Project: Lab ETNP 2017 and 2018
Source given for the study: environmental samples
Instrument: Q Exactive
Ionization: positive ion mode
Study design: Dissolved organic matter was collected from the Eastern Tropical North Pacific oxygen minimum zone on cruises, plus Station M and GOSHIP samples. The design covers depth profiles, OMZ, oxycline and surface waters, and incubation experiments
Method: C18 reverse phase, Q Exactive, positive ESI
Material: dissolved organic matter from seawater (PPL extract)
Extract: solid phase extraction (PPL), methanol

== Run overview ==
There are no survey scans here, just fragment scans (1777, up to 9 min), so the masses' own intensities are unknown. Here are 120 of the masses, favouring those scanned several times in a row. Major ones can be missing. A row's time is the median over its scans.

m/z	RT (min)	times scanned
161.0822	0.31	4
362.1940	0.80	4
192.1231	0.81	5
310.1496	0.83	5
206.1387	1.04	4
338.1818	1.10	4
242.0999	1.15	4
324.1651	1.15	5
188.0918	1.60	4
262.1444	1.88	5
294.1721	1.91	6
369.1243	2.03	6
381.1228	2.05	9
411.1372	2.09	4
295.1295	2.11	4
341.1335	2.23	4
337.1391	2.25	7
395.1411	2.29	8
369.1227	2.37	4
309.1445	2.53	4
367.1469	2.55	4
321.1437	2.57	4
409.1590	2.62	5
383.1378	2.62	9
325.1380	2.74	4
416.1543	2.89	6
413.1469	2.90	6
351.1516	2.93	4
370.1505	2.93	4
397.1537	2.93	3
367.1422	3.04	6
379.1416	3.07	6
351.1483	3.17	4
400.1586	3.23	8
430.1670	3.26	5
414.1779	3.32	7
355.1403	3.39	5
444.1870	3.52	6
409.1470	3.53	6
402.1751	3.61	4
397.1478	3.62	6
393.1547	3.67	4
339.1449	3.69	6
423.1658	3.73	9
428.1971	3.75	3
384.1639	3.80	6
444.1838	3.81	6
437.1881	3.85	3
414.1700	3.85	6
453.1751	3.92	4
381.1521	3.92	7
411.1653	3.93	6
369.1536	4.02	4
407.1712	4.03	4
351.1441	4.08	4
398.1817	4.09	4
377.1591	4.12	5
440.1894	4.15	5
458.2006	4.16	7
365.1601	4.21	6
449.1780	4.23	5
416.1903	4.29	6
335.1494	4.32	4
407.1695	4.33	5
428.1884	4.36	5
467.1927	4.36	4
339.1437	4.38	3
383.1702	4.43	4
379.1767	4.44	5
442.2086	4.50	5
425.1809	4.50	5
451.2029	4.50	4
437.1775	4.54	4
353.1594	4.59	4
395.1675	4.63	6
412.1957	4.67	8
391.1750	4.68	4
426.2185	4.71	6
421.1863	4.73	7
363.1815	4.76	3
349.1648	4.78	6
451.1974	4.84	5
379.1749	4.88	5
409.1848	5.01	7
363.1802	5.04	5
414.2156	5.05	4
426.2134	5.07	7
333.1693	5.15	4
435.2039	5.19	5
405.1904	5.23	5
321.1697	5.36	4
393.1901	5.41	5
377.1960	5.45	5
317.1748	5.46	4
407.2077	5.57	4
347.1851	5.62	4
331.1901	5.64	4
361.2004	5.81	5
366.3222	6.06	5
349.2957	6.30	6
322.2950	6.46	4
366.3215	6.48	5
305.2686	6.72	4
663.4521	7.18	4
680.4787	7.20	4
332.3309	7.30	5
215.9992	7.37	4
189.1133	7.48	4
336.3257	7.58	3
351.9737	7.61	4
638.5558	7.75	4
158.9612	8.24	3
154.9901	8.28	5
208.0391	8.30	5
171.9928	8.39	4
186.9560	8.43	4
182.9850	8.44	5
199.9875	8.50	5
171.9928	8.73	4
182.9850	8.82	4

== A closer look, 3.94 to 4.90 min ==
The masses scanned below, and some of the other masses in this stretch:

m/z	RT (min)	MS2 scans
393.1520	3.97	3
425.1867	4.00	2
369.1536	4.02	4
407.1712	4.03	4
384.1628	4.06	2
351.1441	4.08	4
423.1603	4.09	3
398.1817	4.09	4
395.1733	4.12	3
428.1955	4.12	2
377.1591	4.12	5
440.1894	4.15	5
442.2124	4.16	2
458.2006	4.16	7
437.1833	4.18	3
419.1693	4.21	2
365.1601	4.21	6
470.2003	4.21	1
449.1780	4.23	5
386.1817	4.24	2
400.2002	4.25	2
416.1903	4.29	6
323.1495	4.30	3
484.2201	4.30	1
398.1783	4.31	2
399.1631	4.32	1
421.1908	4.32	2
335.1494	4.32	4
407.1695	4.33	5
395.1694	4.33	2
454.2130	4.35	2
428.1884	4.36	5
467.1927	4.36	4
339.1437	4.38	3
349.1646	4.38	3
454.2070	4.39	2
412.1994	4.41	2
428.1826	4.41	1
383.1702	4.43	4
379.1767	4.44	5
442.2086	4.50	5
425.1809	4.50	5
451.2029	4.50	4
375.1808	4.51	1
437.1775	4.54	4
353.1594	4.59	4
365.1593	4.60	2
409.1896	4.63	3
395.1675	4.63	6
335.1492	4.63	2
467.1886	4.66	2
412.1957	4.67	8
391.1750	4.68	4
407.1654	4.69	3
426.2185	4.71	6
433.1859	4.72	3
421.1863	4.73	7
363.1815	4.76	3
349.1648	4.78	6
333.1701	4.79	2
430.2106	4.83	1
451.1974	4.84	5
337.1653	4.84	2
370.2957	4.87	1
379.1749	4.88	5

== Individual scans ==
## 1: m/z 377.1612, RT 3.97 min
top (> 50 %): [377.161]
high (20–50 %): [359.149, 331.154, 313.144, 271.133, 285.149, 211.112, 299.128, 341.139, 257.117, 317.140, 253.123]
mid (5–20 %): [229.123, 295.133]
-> C20H25O7+; most likely C20H24O7 as [M+H]+. No structure assigned.
Annotated peaks:
  211.112 = C15H15O+
  229.123 = C15H17O2+
  253.123 = C17H17O2+
  257.117 = C16H17O3+
  271.133 = C17H19O3+
  285.149 = C18H21O3+ (C2H4O4 lost)
  295.133 = C19H19O3+
  299.128 = C18H19O4+ (C2H6O3 lost)
  313.144 = C19H21O4+ (CH2O2 + H2O lost)
  331.154 = C19H23O5+ (CH2O2 lost)
  341.139 = C20H21O5+ (2 H2O lost)
  359.149 = C20H23O6+ (H2O lost)
  377.161 = C20H25O7+ precursor
Chance of each structure for C20H24O7 [M+H]+:
  Ailanthone, C=C1C(O)C2(O)OCC34C(CC5C(C)=CC(=O)C(O)C5(C)C23)OC(=O)CC14: 0.07
  CC1C(=O)OC2CC34C5CC(C(C)(C)C)C36CC(=O)OC6OC4(C(=O)O5)C21: 0.05
  Shinjudilactone, CC1=CC(=O)C(O)C2(C)C1CC1OC(=O)CC3C(C)C4(O)C(=O)OCC13C42: 0.05
  something else: 0.83

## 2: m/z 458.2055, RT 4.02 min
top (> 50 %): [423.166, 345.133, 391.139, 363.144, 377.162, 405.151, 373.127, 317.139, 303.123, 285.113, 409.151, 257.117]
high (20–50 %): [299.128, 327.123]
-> Likely metal adduct ion.

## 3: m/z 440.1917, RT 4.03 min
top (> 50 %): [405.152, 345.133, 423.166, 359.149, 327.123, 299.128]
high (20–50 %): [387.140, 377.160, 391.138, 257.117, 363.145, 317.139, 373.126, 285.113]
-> Composition C21H30NO9+; not identified further.
Annotated peaks:
  257.117 = C16H17O3+
  299.128 = C18H19O4+
  317.139 = C18H21O5+
  327.123 = C19H19O5+
  345.133 = C19H21O6+
  359.149 = C20H23O6+
  363.145 = C19H23O7+ (C2H7NO2 lost)
  377.160 = C20H25O7+ (CH5NO2 lost)
  391.138 = C20H23O8+
  423.166 = C21H27O9+ (NH3 lost)

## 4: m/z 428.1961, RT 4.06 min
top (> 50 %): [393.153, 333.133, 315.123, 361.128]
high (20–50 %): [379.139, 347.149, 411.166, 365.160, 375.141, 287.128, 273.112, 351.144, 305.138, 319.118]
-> Likely metal adduct ion.

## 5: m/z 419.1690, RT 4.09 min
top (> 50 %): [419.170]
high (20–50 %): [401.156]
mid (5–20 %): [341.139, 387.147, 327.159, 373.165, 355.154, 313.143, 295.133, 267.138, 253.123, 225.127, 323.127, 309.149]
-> Tentative composition C22H27O8+. Possibly formed in the source.
Annotated peaks:
  225.127 = C16H17O+
  253.123 = C17H17O2+
  267.138 = C18H19O2+
  295.133 = C19H19O3+
  309.149 = C20H21O3+
  313.143 = C19H21O4+
  323.127 = C20H19O4+
  327.159 = C20H23O4+ (C2H4O4 lost)
  341.139 = C20H21O5+ (C2H6O3 lost)
  355.154 = C21H23O5+ (CH2O2 + H2O lost)
  373.165 = C21H25O6+ (CH2O2 lost)
  419.170 = C22H27O8+ precursor

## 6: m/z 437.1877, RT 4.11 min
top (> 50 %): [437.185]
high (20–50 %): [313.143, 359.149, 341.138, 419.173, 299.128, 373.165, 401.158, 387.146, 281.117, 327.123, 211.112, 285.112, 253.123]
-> Likely metal adduct ion.

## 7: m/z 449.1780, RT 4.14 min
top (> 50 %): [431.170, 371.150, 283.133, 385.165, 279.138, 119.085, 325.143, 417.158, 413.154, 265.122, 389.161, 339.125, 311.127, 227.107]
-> Probably not a sample metabolite as such: calcium adduct ion, CaC17H33N2O9+.

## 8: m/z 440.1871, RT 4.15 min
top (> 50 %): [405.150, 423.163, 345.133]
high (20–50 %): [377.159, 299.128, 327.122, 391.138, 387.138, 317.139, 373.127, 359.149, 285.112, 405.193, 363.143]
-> Neutral losses: H2O + NH3 to 405.150. No confident formula. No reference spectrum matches.

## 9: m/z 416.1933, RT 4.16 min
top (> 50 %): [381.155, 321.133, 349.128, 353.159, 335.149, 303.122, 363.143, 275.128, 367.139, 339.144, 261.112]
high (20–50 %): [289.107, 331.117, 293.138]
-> Probably not a sample metabolite as such: calcium adduct ion, CaC15H36O10+.

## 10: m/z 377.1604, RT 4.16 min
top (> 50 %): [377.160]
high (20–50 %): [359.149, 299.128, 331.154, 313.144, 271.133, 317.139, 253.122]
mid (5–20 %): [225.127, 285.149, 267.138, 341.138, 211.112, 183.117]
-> C20H25O7+; most likely C20H24O7 as [M+H]+. No structure assigned.
Annotated peaks:
  183.117 = C14H15+
  211.112 = C15H15O+
  225.127 = C16H17O+
  253.122 = C17H17O2+
  267.138 = C18H19O2+
  271.133 = C17H19O3+
  285.149 = C18H21O3+ (C2H4O4 lost)
  299.128 = C18H19O4+ (C2H6O3 lost)
  313.144 = C19H21O4+ (CH2O2 + H2O lost)
  317.139 = C18H21O5+ (C2H4O2 lost)
  331.154 = C19H23O5+ (CH2O2 lost)
  341.138 = C20H21O5+ (2 H2O lost)
  359.149 = C20H23O6+ (H2O lost)
  377.160 = C20H25O7+ precursor
Chance of each structure for C20H24O7 [M+H]+:
  Ailanthone, C=C1C(O)C2(O)OCC34C(CC5C(C)=CC(=O)C(O)C5(C)C23)OC(=O)CC14: 0.06
  CC1C(=O)OC2CC34C5CC(C(C)(C)C)C36CC(=O)OC6OC4(C(=O)O5)C21: 0.05
  Shinjudilactone, CC1=CC(=O)C(O)C2(C)C1CC1OC(=O)CC3C(C)C4(O)C(=O)OCC13C42: 0.05
  something else: 0.84

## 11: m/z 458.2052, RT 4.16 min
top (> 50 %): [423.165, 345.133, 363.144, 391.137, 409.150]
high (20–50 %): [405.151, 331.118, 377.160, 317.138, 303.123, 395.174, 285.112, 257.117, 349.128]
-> Likely metal adduct ion.

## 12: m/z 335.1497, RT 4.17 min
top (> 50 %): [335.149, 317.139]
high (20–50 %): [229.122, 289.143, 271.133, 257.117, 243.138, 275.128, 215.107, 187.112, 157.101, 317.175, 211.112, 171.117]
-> C18H23O6+; most likely C18H22O6 as [M+H]+. No structure assigned.
Annotated peaks:
  157.101 = C12H13+
  171.117 = C13H15+
  187.112 = C13H15O+
  211.112 = C15H15O+
  215.107 = C14H15O2+
  229.122 = C15H17O2+
  243.138 = C16H19O2+ (C2H4O4 lost)
  257.117 = C16H17O3+ (C2H6O3 lost)
  271.133 = C17H19O3+ (CH2O2 + H2O lost)
  275.128 = C16H19O4+ (C2H4O2 lost)
  289.143 = C17H21O4+ (CH2O2 lost)
  317.139 = C18H21O5+ (H2O lost)
  335.149 = C18H23O6+ precursor

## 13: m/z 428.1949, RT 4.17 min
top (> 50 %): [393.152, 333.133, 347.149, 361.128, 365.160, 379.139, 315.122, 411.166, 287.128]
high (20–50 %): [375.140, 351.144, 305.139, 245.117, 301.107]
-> Likely metal adduct ion.

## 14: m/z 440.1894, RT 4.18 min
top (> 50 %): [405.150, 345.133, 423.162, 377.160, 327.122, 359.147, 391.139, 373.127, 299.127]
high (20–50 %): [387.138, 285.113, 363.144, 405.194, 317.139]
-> C21H30NO9+; most likely C21H26O9 as [M+NH4]+. No structure assigned.
Annotated peaks:
  299.127 = C18H19O4+
  317.139 = C18H21O5+
  327.122 = C19H19O5+
  345.133 = C19H21O6+
  363.144 = C19H23O7+ (C2H7NO2 lost)
  373.127 = C20H21O7+
  377.160 = C20H25O7+ (CH5NO2 lost)
  391.139 = C20H23O8+

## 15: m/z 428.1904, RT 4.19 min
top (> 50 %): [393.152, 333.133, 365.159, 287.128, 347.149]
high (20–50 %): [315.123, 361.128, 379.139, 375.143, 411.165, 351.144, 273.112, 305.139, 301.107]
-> C20H30NO9+; most likely C20H26O9 as [M+NH4]+. No structure assigned.
Annotated peaks:
  287.128 = C17H19O4+
  301.107 = C17H17O5+
  305.139 = C17H21O5+
  315.123 = C18H19O5+
  333.133 = C18H21O6+
  347.149 = C19H23O6+
  351.144 = C18H23O7+ (C2H7NO2 lost)
  361.128 = C19H21O7+
  365.159 = C19H25O7+ (CH5NO2 lost)
  375.143 = C20H23O7+ (2 H2O + NH3 lost)
  379.139 = C19H23O8+
  411.165 = C20H27O9+ (NH3 lost)

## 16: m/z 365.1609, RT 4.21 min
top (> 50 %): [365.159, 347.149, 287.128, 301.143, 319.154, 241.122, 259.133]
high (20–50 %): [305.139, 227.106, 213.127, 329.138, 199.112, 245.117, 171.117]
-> C19H25O7+; most likely C19H24O7 as [M+H]+. No structure assigned.
Annotated peaks:
  171.117 = C13H15+
  199.112 = C14H15O+
  213.127 = C15H17O+
  227.106 = C15H15O2+
  241.122 = C16H17O2+
  245.117 = C15H17O3+
  259.133 = C16H19O3+
  287.128 = C17H19O4+ (C2H6O3 lost)
  301.143 = C18H21O4+ (CH2O2 + H2O lost)
  305.139 = C17H21O5+ (C2H4O2 lost)
  319.154 = C18H23O5+ (CH2O2 lost)
  329.138 = C19H21O5+ (2 H2O lost)
  347.149 = C19H23O6+ (H2O lost)
  365.159 = C19H25O7+ precursor

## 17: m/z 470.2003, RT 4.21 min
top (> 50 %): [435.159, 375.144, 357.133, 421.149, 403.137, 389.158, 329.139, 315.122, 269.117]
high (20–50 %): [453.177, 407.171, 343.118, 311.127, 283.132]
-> C22H32NO10+; most likely C22H28O10 as [M+NH4]+. No structure assigned.
Annotated peaks:
  311.127 = C19H19O4+
  329.139 = C19H21O5+
  343.118 = C19H19O6+
  357.133 = C20H21O6+
  375.144 = C20H23O7+
  389.158 = C21H25O7+
  407.171 = C21H27O8+ (CH5NO2 lost)
  421.149 = C21H25O9+
  453.177 = C22H29O10+ (NH3 lost)

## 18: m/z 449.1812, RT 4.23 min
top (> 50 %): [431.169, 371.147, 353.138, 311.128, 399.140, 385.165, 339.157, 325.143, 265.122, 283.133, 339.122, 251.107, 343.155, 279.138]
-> Tentative composition C23H29O9+. This scan alone may not settle the call.
Annotated peaks:
  251.107 = C17H15O2+
  265.122 = C18H17O2+
  279.138 = C19H19O2+
  283.133 = C18H19O3+
  311.128 = C19H19O4+
  325.143 = C20H21O4+
  339.122 = C20H19O5+
  343.155 = C20H23O5+
  353.138 = C21H21O5+
  385.165 = C22H25O6+ (CH2O2 + H2O lost)
  431.169 = C23H27O8+ (H2O lost)

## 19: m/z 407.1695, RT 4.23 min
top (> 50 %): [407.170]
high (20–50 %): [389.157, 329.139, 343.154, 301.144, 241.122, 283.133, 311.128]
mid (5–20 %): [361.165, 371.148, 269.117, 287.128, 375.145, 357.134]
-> C21H27O8+; most likely C21H26O8 as [M+H]+. No structure assigned.
Annotated peaks:
  241.122 = C16H17O2+
  269.117 = C17H17O3+
  283.133 = C18H19O3+
  287.128 = C17H19O4+
  301.144 = C18H21O4+
  311.128 = C19H19O4+
  329.139 = C19H21O5+ (C2H6O3 lost)
  343.154 = C20H23O5+ (CH2O2 + H2O lost)
  357.134 = C20H21O6+
  361.165 = C20H25O6+ (CH2O2 lost)
  371.148 = C21H23O6+ (2 H2O lost)
  375.145 = C20H23O7+ (CH4O lost)
  407.170 = C21H27O8+ precursor

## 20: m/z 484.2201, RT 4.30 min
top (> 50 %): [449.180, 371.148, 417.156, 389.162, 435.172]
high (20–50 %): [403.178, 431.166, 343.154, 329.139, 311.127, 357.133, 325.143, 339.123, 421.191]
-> C23H34NO10+; most likely C23H30O10 as [M+NH4]+. No structure assigned.
Annotated peaks:
  325.143 = C20H21O4+
  339.123 = C20H19O5+
  343.154 = C20H23O5+
  357.133 = C20H21O6+
  371.148 = C21H23O6+
  449.180 = C23H29O9+ (H2O + NH3 lost)

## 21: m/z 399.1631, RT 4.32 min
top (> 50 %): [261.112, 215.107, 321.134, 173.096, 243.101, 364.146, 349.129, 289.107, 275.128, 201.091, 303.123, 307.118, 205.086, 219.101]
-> C19H27O9+; most likely C19H26O9 as [M+H]+. No structure assigned.
Annotated peaks:
  173.096 = C12H13O+
  201.091 = C13H13O2+
  205.086 = C12H13O3+
  215.107 = C14H15O2+
  219.101 = C13H15O3+
  261.112 = C15H17O4+
  275.128 = C16H19O4+
  289.107 = C16H17O5+
  303.123 = C17H19O5+
  307.118 = C16H19O6+ (C3H8O3 lost)
  321.134 = C17H21O6+ (C2H6O3 lost)
  349.129 = C18H21O7+

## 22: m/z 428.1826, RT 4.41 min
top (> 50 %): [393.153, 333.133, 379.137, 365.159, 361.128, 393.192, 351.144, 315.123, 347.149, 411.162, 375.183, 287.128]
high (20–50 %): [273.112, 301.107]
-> Likely metal adduct ion.

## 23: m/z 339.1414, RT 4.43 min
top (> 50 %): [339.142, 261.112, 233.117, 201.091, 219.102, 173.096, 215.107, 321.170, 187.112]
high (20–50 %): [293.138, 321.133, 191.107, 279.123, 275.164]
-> Probably not a sample metabolite as such: calcium adduct ion, CaC17H28O2Cl+.

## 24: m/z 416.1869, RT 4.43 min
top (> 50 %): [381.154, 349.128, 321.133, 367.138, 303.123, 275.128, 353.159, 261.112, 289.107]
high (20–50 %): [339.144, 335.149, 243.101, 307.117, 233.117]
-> Elutes with scan 21, and together they fit one molecule, C19H26O9, as [M+H]+ there and [M+NH4]+ here. Going by this scan only: Probably not a sample metabolite as such: calcium adduct ion, CaC14H36N2O7S+.

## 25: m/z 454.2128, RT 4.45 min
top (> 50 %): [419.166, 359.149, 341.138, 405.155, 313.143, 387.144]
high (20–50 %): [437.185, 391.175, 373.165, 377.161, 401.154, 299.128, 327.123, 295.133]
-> Probably not a sample metabolite as such: calcium adduct ion, CaC18H39N2O6Cl+.

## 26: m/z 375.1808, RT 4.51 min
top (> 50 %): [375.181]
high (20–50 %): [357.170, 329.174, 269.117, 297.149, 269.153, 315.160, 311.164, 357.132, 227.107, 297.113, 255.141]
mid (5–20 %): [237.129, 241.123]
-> Tentative composition C21H27O6+.
Annotated peaks:
  227.107 = C15H15O2+
  241.123 = C16H17O2+
  269.117 = C17H17O3+
  269.153 = C18H21O2+
  297.113 = C18H17O4+
  297.149 = C19H21O3+ (C2H6O3 lost)
  311.164 = C20H23O3+ (CH2O2 + H2O lost)
  315.160 = C19H23O4+ (C2H4O2 lost)
  329.174 = C20H25O4+ (CH2O2 lost)
  357.170 = C21H25O5+ (H2O lost)
  375.181 = C21H27O6+ precursor

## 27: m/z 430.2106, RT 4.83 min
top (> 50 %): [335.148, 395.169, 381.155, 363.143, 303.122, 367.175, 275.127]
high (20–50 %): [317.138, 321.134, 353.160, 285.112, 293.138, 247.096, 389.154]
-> No confident formula. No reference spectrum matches.

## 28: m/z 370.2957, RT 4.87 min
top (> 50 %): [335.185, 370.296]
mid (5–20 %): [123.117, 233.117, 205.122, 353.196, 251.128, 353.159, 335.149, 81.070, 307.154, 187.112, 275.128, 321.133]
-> Tentative composition C21H40NO4+. Some main peaks are unassigned, so the spectrum may be mixed.

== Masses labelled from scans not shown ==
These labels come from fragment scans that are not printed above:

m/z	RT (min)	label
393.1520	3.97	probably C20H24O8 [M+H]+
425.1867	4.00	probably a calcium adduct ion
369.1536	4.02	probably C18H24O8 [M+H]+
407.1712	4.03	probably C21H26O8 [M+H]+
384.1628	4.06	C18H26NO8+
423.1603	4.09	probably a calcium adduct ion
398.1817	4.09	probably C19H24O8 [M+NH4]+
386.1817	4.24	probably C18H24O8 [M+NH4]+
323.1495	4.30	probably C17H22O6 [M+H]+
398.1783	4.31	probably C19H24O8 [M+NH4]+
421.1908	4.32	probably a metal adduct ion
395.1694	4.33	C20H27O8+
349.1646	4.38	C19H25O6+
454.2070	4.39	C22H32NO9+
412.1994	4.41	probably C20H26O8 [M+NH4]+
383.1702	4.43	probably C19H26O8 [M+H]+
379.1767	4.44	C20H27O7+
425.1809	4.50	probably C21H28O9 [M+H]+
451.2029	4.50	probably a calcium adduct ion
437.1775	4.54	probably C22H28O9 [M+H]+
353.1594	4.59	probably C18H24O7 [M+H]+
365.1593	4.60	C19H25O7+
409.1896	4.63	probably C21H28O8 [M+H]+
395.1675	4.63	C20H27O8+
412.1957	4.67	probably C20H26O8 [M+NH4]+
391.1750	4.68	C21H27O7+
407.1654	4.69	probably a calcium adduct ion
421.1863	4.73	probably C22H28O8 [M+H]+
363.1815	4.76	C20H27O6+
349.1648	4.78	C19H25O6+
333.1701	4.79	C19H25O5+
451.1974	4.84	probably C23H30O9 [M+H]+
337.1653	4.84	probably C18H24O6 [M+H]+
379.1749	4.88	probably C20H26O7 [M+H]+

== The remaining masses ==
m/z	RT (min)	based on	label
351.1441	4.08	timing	probably [M+H-H2O]+ of the molecule that gives 369.1536 (C18H24O8)
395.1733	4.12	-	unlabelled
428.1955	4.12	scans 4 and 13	probably a metal adduct ion
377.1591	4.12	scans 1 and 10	probably C20H24O7 [M+H]+
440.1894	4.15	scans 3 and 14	probably C21H26O9 [M+NH4]+
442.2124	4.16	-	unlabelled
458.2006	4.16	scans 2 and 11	probably a metal adduct ion
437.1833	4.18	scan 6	probably a metal adduct ion
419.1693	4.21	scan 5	tentatively C22H27O8+
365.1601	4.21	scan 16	probably C19H24O7 [M+H]+
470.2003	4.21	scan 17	probably C22H28O10 [M+NH4]+
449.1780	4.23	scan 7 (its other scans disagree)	probably a calcium adduct ion
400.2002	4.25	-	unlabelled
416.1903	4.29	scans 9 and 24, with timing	probably [M+NH4]+ of the molecule that gives 399.1631 (C19H26O9)
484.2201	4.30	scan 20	probably C23H30O10 [M+NH4]+
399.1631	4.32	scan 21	probably C19H26O9 [M+H]+
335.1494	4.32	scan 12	probably C18H22O6 [M+H]+
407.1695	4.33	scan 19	probably C21H26O8 [M+H]+
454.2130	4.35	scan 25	probably a calcium adduct ion
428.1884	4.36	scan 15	probably C20H26O9 [M+NH4]+
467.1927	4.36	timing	probably [M+H]+ of the molecule that gives 484.2201 (C23H30O10)
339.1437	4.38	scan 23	probably a calcium adduct ion
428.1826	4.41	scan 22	probably a metal adduct ion
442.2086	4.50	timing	probably [M+NH4]+ of the molecule that gives 425.1809 (C21H28O9)
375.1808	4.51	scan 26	tentatively C21H27O6+
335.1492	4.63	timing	probably [M+H-H2O]+ of the molecule that gives 353.1594 (C18H24O7)
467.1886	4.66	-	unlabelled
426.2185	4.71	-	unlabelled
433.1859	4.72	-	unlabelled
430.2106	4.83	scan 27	unlabelled
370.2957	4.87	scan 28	tentatively C21H40NO4+ (the spectrum may be mixed)

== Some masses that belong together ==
- At 4.02 min, 2 masses probably come from one molecule, C18H24O8: 369.1536 [M+H]+ and 351.1441 [M+H-H2O]+.
- At 4.30 min, 2 masses probably come from one molecule, C23H30O10: 484.2201 [M+NH4]+ and 467.1927 [M+H]+.
- At 4.32 min, 2 masses probably come from one molecule, C19H26O9: 399.1631 [M+H]+ and 416.1903 [M+NH4]+.
- At 4.50 min, 2 masses probably come from one molecule, C21H28O9: 425.1809 [M+H]+ and 442.2086 [M+NH4]+.
- At 4.59 min, 2 masses probably come from one molecule, C18H24O7: 353.1594 [M+H]+ and 335.1492 [M+H-H2O]+.